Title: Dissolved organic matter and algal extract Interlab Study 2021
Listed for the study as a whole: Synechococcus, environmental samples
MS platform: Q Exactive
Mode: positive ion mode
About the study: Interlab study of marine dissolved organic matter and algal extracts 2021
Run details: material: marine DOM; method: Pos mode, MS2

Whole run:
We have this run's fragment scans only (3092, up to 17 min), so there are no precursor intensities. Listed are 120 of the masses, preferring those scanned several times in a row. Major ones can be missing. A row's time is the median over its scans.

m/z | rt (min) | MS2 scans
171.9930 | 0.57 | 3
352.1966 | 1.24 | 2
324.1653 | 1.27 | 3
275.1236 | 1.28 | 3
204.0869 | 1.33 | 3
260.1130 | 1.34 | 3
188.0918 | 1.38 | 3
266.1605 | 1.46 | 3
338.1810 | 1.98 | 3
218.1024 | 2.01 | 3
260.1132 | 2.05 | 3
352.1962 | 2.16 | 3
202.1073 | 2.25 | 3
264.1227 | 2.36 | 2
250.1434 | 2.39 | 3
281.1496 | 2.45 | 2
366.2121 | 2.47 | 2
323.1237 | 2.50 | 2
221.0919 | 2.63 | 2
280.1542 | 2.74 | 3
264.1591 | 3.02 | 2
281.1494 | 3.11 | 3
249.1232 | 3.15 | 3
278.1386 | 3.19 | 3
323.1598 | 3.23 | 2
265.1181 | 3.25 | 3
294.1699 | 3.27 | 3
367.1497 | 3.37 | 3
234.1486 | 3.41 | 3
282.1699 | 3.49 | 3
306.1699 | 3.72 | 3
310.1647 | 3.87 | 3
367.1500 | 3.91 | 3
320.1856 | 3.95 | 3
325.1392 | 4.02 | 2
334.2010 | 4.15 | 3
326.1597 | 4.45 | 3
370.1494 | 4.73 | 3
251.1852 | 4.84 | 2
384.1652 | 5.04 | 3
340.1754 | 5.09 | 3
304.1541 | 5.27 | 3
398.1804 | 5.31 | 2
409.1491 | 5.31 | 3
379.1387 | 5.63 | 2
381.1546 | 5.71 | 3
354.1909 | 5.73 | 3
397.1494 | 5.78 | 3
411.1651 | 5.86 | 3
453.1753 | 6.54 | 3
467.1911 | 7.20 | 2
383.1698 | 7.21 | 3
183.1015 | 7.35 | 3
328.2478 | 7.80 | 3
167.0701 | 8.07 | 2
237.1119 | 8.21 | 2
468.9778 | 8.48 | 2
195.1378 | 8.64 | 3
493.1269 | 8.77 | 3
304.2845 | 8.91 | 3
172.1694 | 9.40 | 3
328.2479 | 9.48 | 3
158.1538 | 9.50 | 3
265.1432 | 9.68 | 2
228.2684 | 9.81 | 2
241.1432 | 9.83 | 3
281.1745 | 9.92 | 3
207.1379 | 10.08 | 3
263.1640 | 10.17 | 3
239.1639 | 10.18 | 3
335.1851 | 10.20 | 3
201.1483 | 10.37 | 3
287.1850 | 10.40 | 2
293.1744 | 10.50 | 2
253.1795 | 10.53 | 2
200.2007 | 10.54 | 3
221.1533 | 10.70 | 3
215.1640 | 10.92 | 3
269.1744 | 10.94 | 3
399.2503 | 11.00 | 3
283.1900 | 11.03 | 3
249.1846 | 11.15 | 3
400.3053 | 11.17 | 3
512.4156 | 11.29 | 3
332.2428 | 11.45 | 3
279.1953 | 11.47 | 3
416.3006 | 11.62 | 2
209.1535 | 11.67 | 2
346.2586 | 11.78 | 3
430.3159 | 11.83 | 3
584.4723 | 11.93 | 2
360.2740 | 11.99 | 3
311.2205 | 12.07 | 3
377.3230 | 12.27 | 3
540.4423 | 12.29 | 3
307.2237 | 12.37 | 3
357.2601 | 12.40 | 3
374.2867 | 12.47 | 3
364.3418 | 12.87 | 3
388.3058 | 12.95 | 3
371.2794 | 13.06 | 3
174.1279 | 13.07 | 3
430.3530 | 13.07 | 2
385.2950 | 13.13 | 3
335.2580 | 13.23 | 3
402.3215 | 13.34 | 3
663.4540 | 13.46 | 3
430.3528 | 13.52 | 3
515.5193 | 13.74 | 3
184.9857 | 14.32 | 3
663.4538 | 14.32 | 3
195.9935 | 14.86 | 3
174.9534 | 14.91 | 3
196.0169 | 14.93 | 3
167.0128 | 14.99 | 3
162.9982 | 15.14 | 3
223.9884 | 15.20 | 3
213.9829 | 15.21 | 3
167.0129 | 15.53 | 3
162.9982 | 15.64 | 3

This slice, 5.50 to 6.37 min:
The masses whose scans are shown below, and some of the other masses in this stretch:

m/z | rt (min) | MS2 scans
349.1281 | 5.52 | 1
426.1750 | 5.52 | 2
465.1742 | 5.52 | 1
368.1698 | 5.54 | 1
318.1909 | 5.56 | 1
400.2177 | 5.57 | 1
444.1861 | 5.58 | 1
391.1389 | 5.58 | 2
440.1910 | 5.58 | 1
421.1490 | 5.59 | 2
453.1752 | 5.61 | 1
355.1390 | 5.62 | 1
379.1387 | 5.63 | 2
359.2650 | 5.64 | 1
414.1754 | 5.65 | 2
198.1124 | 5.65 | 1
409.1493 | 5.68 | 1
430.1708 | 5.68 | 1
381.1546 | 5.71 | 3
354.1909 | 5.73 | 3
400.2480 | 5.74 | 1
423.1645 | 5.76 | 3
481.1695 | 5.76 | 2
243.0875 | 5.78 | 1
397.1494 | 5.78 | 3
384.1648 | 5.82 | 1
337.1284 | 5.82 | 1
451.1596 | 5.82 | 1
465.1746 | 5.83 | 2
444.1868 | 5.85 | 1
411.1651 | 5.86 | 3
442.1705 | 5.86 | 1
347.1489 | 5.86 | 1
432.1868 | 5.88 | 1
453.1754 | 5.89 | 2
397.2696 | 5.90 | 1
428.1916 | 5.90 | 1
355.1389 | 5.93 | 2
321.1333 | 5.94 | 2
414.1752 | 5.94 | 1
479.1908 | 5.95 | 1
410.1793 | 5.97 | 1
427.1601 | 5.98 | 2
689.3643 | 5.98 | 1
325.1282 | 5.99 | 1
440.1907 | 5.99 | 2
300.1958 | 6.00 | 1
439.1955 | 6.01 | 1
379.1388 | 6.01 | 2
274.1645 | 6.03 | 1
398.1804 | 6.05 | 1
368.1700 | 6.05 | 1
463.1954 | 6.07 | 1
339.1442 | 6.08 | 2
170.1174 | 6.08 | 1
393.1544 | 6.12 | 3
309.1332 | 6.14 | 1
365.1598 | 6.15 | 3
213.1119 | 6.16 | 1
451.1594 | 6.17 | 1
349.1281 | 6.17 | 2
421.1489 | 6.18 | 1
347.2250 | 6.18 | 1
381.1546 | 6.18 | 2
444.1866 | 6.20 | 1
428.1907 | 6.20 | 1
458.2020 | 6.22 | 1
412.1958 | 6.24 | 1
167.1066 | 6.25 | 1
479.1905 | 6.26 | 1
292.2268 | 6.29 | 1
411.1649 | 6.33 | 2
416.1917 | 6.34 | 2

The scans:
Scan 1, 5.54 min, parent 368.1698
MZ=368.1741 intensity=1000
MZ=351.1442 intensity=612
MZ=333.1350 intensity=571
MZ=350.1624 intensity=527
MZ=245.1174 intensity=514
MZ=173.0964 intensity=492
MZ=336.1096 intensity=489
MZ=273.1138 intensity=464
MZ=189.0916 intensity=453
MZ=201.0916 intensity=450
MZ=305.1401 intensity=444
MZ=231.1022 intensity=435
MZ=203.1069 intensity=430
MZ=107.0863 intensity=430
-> Ion formula C18H26NO7+; adduct and structure open. Estimated probability 1.00.

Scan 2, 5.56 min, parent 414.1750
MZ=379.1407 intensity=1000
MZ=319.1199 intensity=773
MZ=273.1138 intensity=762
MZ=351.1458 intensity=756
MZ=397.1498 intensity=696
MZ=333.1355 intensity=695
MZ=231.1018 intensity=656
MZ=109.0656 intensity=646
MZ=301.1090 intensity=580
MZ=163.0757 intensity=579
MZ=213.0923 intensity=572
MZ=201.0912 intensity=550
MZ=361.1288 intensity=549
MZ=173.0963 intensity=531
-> Likely formula C19H24O9 ([M+NH4]+, ion C19H28NO9+). Estimated probability 0.98.

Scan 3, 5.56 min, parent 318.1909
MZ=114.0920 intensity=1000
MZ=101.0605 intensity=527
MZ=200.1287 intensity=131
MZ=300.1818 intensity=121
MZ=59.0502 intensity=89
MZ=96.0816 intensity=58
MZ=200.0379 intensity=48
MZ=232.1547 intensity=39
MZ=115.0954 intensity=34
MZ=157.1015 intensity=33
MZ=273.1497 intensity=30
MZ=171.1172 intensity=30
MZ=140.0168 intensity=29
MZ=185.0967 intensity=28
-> Likely formula C15H27NO6 ([M+H]+, ion C15H28NO6+). Estimated probability 0.96.

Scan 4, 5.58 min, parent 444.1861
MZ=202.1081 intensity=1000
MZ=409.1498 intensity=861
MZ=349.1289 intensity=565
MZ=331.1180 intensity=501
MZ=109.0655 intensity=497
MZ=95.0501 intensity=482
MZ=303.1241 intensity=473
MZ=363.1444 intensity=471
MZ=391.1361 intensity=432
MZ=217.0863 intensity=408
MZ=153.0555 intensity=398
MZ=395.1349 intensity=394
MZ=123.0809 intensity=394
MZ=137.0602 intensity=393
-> Ion formula C20H30NO10+; adduct and structure open. Estimated probability 1.00.

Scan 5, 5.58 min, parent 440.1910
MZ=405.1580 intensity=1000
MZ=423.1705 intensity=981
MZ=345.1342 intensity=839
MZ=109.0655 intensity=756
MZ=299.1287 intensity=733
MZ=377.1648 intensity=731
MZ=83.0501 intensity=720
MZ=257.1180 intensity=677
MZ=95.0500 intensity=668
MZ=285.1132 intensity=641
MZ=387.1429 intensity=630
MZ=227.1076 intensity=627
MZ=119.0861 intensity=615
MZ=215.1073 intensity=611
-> Likely formula C21H26O9 ([M+NH4]+, ion C21H30NO9+). Estimated probability 0.96.

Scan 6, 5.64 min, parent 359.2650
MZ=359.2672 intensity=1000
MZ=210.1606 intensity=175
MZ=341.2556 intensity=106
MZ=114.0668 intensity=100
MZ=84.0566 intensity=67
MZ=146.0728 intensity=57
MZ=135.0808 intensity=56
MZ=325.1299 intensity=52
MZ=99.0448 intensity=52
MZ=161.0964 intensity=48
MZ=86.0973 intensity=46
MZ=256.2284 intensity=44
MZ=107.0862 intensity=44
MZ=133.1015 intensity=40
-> Best ion formula, uncertain: C17H35N4O4+. Estimated probability 0.64.

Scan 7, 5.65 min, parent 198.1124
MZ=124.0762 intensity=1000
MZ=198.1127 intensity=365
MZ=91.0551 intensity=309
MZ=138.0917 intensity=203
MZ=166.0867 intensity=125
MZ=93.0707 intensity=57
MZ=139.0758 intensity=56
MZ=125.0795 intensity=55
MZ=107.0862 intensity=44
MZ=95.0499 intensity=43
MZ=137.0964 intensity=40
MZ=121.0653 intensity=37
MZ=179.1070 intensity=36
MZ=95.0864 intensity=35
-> Ion formula C10H16NO3+; adduct and structure open. Estimated probability 1.00.

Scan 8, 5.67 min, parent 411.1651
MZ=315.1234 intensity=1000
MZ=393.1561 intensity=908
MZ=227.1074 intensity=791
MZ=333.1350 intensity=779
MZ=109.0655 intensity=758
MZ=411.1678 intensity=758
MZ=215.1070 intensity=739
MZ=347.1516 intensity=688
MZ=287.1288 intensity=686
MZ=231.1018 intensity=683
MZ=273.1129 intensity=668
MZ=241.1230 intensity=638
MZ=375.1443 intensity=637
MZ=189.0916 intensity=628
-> Likely formula C20H26O9 ([M+H]+, ion C20H27O9+). Estimated probability 0.96.

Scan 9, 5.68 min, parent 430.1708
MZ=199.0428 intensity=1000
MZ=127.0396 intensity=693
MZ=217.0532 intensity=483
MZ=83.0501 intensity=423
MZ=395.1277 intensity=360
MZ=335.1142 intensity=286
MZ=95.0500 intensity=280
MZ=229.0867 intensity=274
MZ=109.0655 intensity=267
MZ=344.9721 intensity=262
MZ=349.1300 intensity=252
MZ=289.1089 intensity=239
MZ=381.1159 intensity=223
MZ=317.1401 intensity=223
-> Ion formula C19H28NO10+; adduct and structure open. Estimated probability 0.99.

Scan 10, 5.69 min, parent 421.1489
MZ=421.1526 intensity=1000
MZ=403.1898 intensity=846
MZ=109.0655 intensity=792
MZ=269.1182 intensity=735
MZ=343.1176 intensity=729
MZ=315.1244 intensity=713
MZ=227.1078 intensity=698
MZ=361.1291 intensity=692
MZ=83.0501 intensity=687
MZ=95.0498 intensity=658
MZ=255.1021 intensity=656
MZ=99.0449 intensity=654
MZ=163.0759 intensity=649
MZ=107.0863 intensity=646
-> Mass differences fit C2H4O2 to 361.1291. Likely formula C21H24O9 ([M+H]+, ion C21H25O9+). Estimated probability 0.86.

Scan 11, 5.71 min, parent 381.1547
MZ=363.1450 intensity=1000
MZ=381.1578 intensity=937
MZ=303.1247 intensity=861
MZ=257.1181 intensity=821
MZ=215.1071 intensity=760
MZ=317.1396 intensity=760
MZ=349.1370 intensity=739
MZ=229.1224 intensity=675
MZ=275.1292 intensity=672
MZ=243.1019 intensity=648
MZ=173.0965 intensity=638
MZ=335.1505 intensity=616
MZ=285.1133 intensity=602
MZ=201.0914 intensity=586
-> Likely formula C19H24O8 ([M+H]+, ion C19H25O8+). Estimated probability 0.95.

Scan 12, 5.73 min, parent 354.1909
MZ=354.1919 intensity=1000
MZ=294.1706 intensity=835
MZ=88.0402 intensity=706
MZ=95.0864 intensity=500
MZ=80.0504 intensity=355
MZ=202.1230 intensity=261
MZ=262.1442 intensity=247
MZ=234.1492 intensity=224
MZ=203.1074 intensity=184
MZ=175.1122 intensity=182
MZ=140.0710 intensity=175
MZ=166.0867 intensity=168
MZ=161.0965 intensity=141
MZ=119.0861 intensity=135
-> Likely formula C18H27NO6 ([M+H]+, ion C18H28NO6+). Estimated probability 0.97.
Possible structures for C18H27NO6 [M+H]+ (probability): COC(=O)CC1C(C(C)=CC=CC(C)C(=O)OC)CNC1C(=O)OC (in silico) (0.14) | other (0.86)

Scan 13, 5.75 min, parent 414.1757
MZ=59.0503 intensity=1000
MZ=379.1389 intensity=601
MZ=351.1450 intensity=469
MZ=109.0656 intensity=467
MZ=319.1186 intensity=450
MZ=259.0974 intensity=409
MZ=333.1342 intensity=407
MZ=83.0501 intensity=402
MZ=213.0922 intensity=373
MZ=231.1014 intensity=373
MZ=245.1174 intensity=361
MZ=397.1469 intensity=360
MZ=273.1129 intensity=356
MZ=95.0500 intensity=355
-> Likely formula C19H24O9 ([M+NH4]+, ion C19H28NO9+). Estimated probability 0.99.

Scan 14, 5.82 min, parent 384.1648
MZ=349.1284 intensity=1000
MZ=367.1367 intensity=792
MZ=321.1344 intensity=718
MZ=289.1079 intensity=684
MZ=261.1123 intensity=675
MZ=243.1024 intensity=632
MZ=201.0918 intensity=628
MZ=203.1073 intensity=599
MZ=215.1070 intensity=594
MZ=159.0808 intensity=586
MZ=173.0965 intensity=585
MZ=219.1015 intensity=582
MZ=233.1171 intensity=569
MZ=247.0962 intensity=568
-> Ion formula C18H26NO8+; adduct and structure open. Estimated probability 0.99.

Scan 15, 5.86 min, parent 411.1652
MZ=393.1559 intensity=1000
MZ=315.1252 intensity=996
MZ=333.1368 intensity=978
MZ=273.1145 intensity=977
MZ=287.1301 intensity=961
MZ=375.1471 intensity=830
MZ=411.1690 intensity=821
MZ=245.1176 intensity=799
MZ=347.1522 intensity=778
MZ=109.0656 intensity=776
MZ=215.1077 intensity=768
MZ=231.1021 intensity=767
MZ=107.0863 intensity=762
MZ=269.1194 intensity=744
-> Likely formula C20H26O9 ([M+H]+, ion C20H27O9+). Estimated probability 0.96.

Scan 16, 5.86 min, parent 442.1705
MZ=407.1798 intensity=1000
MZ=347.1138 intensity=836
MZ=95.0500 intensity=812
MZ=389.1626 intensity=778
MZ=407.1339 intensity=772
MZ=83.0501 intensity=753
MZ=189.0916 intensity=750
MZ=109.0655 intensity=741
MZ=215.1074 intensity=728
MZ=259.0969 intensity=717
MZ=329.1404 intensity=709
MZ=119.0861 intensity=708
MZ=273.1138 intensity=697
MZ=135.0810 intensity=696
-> Best ion formula, uncertain: C20H28NO10+. Estimated probability 0.50.

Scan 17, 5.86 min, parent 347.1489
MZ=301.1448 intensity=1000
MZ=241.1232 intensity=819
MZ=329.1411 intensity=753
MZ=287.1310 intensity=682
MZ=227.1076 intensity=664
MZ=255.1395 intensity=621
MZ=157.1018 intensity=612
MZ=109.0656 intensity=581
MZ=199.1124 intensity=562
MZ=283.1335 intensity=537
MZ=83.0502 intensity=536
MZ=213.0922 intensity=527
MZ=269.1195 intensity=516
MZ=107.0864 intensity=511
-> Ion formula C19H23O6+; adduct and structure open. Estimated probability 1.00.

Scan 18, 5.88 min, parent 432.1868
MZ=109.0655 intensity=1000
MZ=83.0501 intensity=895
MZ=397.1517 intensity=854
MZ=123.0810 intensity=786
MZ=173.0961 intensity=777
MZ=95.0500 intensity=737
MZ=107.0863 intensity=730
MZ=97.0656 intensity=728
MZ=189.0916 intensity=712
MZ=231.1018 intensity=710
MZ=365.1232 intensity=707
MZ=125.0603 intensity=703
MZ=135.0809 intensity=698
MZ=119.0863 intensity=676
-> Ion formula C19H30NO10+; adduct and structure open. Another ion of the same compound would help confirm this. Estimated probability 0.91.

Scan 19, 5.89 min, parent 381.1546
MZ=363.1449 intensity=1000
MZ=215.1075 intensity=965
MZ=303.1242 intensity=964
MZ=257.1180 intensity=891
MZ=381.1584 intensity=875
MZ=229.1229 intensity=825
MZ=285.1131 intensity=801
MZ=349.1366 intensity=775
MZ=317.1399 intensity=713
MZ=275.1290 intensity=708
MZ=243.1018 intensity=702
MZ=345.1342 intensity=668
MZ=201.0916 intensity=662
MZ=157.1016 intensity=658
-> Ion formula C19H25O8+; adduct and structure open. Estimated probability 1.00.

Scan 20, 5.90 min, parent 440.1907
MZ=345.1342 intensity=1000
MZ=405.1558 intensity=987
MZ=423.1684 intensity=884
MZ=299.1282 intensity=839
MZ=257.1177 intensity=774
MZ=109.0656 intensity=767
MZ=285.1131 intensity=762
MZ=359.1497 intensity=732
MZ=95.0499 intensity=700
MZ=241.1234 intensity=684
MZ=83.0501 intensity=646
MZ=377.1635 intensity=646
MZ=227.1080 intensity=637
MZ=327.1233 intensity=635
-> Likely formula C21H26O9 ([M+NH4]+, ion C21H30NO9+). Estimated probability 0.98.

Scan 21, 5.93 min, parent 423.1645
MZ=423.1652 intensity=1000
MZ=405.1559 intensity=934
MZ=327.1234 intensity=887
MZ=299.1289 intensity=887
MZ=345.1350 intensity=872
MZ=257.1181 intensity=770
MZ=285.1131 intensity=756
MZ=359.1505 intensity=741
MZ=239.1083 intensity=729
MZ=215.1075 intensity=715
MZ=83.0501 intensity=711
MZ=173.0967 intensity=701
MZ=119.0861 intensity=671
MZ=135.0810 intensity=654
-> Ion formula C21H27O9+; adduct and structure open. Estimated probability 1.00.

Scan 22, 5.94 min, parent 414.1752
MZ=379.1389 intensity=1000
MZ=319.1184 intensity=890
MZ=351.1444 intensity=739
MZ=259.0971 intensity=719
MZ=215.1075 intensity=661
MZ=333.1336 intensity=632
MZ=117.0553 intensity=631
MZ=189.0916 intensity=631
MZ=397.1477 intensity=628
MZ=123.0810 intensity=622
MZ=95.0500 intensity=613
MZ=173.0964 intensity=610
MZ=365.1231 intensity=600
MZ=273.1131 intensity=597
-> Mass differences fit H2O + NH3 to 379.1389. Likely formula C19H24O9 ([M+NH4]+, ion C19H28NO9+). Estimated probability 0.97.

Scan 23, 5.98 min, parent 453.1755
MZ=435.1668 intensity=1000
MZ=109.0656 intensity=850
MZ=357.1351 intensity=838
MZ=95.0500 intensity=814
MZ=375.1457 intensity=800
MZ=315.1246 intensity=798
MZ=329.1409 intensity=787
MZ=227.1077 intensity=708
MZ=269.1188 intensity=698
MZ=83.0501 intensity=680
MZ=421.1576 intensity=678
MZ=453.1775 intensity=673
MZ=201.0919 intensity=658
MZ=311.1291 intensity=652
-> Likely formula C22H28O10 ([M+H]+, ion C22H29O10+). Estimated probability 0.84.

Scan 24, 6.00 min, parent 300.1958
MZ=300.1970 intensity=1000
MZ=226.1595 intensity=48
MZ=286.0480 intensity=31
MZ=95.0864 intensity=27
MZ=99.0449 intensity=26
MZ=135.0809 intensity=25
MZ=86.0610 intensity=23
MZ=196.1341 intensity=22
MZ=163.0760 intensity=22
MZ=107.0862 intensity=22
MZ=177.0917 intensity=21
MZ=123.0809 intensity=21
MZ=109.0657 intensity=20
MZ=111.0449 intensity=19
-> Ion formula C19H26NO2+; adduct and structure open. Estimated probability 1.00.

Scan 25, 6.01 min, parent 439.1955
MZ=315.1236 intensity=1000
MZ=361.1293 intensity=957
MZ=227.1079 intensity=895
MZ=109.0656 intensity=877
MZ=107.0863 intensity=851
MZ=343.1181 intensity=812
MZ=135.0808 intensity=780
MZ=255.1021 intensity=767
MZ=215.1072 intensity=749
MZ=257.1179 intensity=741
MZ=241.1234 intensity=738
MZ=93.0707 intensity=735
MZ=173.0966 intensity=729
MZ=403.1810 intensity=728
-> Likely formula C22H30O9 ([M+H]+, ion C22H31O9+). Estimated probability 0.84.

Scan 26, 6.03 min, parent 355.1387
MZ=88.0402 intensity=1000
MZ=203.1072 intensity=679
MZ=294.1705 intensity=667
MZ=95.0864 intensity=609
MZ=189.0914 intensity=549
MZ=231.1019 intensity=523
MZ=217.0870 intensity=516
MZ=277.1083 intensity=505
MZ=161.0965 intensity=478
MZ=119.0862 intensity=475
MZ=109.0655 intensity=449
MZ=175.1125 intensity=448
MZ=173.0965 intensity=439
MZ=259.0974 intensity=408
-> Likely formula C17H22O8 ([M+H]+, ion C17H23O8+). Estimated probability 0.93.

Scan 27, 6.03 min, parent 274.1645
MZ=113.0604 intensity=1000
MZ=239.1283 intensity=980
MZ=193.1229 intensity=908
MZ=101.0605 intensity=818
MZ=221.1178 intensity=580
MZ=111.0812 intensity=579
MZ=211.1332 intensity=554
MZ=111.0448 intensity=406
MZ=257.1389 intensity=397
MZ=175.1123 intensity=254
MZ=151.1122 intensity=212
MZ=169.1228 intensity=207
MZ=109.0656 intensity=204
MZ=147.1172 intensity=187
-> Ion formula C13H24NO5+; adduct and structure open. Estimated probability 1.00.

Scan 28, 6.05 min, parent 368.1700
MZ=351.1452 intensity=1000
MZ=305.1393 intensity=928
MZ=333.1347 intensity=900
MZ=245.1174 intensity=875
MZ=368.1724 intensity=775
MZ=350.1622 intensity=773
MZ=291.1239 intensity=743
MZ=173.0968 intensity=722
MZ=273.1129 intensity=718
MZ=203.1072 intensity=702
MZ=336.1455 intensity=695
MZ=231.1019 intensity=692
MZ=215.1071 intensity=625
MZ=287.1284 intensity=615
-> Ion formula C18H26NO7+; adduct and structure open. Estimated probability 1.00.

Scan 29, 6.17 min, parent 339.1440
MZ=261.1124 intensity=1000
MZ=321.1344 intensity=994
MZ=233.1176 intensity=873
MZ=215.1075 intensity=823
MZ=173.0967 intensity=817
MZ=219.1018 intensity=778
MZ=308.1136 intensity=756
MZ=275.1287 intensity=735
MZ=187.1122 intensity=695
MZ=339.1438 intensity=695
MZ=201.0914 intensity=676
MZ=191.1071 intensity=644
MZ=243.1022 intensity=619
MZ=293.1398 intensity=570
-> Ion formula C17H23O7+; adduct and structure open. Estimated probability 1.00.

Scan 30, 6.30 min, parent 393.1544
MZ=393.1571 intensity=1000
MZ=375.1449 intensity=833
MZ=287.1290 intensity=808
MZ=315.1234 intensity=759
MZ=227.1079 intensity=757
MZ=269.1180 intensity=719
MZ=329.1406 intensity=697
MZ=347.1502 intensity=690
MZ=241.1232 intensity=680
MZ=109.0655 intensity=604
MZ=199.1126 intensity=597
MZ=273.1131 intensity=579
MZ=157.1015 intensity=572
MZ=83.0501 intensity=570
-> Likely formula C20H24O8 ([M+H]+, ion C20H25O8+). Estimated probability 0.84.

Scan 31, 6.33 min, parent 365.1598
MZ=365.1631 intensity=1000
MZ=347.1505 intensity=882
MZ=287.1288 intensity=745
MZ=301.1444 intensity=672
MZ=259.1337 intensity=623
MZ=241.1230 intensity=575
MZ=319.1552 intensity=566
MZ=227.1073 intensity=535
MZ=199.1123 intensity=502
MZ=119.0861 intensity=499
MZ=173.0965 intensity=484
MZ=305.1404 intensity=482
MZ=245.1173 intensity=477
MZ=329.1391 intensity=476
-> Likely formula C19H24O7 ([M+H]+, ion C19H25O7+). Estimated probability 0.88.

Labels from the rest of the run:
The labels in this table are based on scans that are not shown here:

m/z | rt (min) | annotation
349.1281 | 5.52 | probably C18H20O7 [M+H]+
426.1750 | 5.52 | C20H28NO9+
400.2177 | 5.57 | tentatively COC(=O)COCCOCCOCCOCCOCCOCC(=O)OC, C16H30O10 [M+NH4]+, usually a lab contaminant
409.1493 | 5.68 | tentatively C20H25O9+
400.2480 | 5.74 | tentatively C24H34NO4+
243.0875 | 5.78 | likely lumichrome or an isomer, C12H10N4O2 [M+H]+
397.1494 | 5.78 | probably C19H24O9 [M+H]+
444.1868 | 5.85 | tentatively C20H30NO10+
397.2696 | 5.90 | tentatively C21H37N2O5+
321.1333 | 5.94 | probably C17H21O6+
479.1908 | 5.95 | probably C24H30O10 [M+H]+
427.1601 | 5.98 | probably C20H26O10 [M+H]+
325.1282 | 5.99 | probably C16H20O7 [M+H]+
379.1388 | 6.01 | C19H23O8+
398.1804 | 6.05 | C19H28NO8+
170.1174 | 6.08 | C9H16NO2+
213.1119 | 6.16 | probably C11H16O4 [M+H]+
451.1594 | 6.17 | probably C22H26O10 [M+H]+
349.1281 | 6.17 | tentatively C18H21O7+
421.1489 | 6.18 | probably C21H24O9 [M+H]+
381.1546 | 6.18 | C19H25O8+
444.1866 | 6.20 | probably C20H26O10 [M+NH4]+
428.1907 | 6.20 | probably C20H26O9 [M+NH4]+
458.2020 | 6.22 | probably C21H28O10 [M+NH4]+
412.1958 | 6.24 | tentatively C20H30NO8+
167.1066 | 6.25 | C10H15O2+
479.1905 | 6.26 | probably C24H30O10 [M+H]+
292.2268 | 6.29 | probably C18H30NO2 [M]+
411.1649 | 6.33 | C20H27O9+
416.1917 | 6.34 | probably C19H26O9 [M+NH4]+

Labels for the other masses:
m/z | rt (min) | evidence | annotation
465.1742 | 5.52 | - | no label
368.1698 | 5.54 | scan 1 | C18H26NO7+
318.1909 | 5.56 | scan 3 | probably C15H27NO6 [M+H]+
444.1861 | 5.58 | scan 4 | C20H30NO10+
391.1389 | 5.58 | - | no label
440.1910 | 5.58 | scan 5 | probably C21H26O9 [M+NH4]+
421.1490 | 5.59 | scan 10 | probably C21H24O9 [M+H]+
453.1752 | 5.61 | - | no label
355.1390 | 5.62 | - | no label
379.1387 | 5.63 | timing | probably [M+H-H2O]+ of the molecule that gives 414.1754 (C19H24O9)
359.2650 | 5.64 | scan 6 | tentatively C17H35N4O4+
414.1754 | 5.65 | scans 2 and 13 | probably C19H24O9 [M+NH4]+
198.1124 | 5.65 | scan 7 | C10H16NO3+
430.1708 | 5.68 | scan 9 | C19H28NO10+
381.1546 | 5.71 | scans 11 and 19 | probably C19H24O8 [M+H]+
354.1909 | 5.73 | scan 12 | probably C18H27NO6 [M+H]+
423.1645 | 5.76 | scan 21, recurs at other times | C21H27O9+ (perhaps background, or a peak's tail)
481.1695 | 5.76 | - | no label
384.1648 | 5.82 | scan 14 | C18H26NO8+
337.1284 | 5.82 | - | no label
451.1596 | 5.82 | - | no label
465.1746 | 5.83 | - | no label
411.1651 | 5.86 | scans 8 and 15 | probably C20H26O9 [M+H]+
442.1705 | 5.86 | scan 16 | tentatively C20H28NO10+
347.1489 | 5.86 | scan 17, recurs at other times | C19H23O6+ (perhaps background, or a peak's tail)
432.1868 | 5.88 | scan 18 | probably C19H30NO10+
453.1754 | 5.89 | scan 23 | probably C22H28O10 [M+H]+
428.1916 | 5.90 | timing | probably [M+NH4]+ of the molecule that gives 411.1651 (C20H26O9)
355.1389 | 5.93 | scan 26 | probably C17H22O8 [M+H]+
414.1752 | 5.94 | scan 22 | probably C19H24O9 [M+NH4]+
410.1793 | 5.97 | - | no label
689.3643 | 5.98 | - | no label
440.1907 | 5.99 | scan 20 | probably C21H26O9 [M+NH4]+
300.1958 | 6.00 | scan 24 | C19H26NO2+
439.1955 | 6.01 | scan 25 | probably C22H30O9 [M+H]+
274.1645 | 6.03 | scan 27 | C13H24NO5+
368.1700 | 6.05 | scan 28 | C18H26NO7+
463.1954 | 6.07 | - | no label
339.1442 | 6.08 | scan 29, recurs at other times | C17H23O7+ (perhaps background, or a peak's tail)
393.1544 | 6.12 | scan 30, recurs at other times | probably C20H24O8 [M+H]+ (perhaps background, or a peak's tail)
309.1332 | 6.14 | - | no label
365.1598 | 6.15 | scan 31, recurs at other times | probably C19H24O7 [M+H]+ (perhaps background, or a peak's tail)
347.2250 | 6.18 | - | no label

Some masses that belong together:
- At 5.65 min, 2 masses probably come from one molecule, C19H24O9: 414.1754 [M+NH4]+ and 379.1387 [M+H-H2O]+.
- At 5.86 min, 2 masses probably come from one molecule, C20H26O9: 411.1651 [M+H]+ and 428.1916 [M+NH4]+.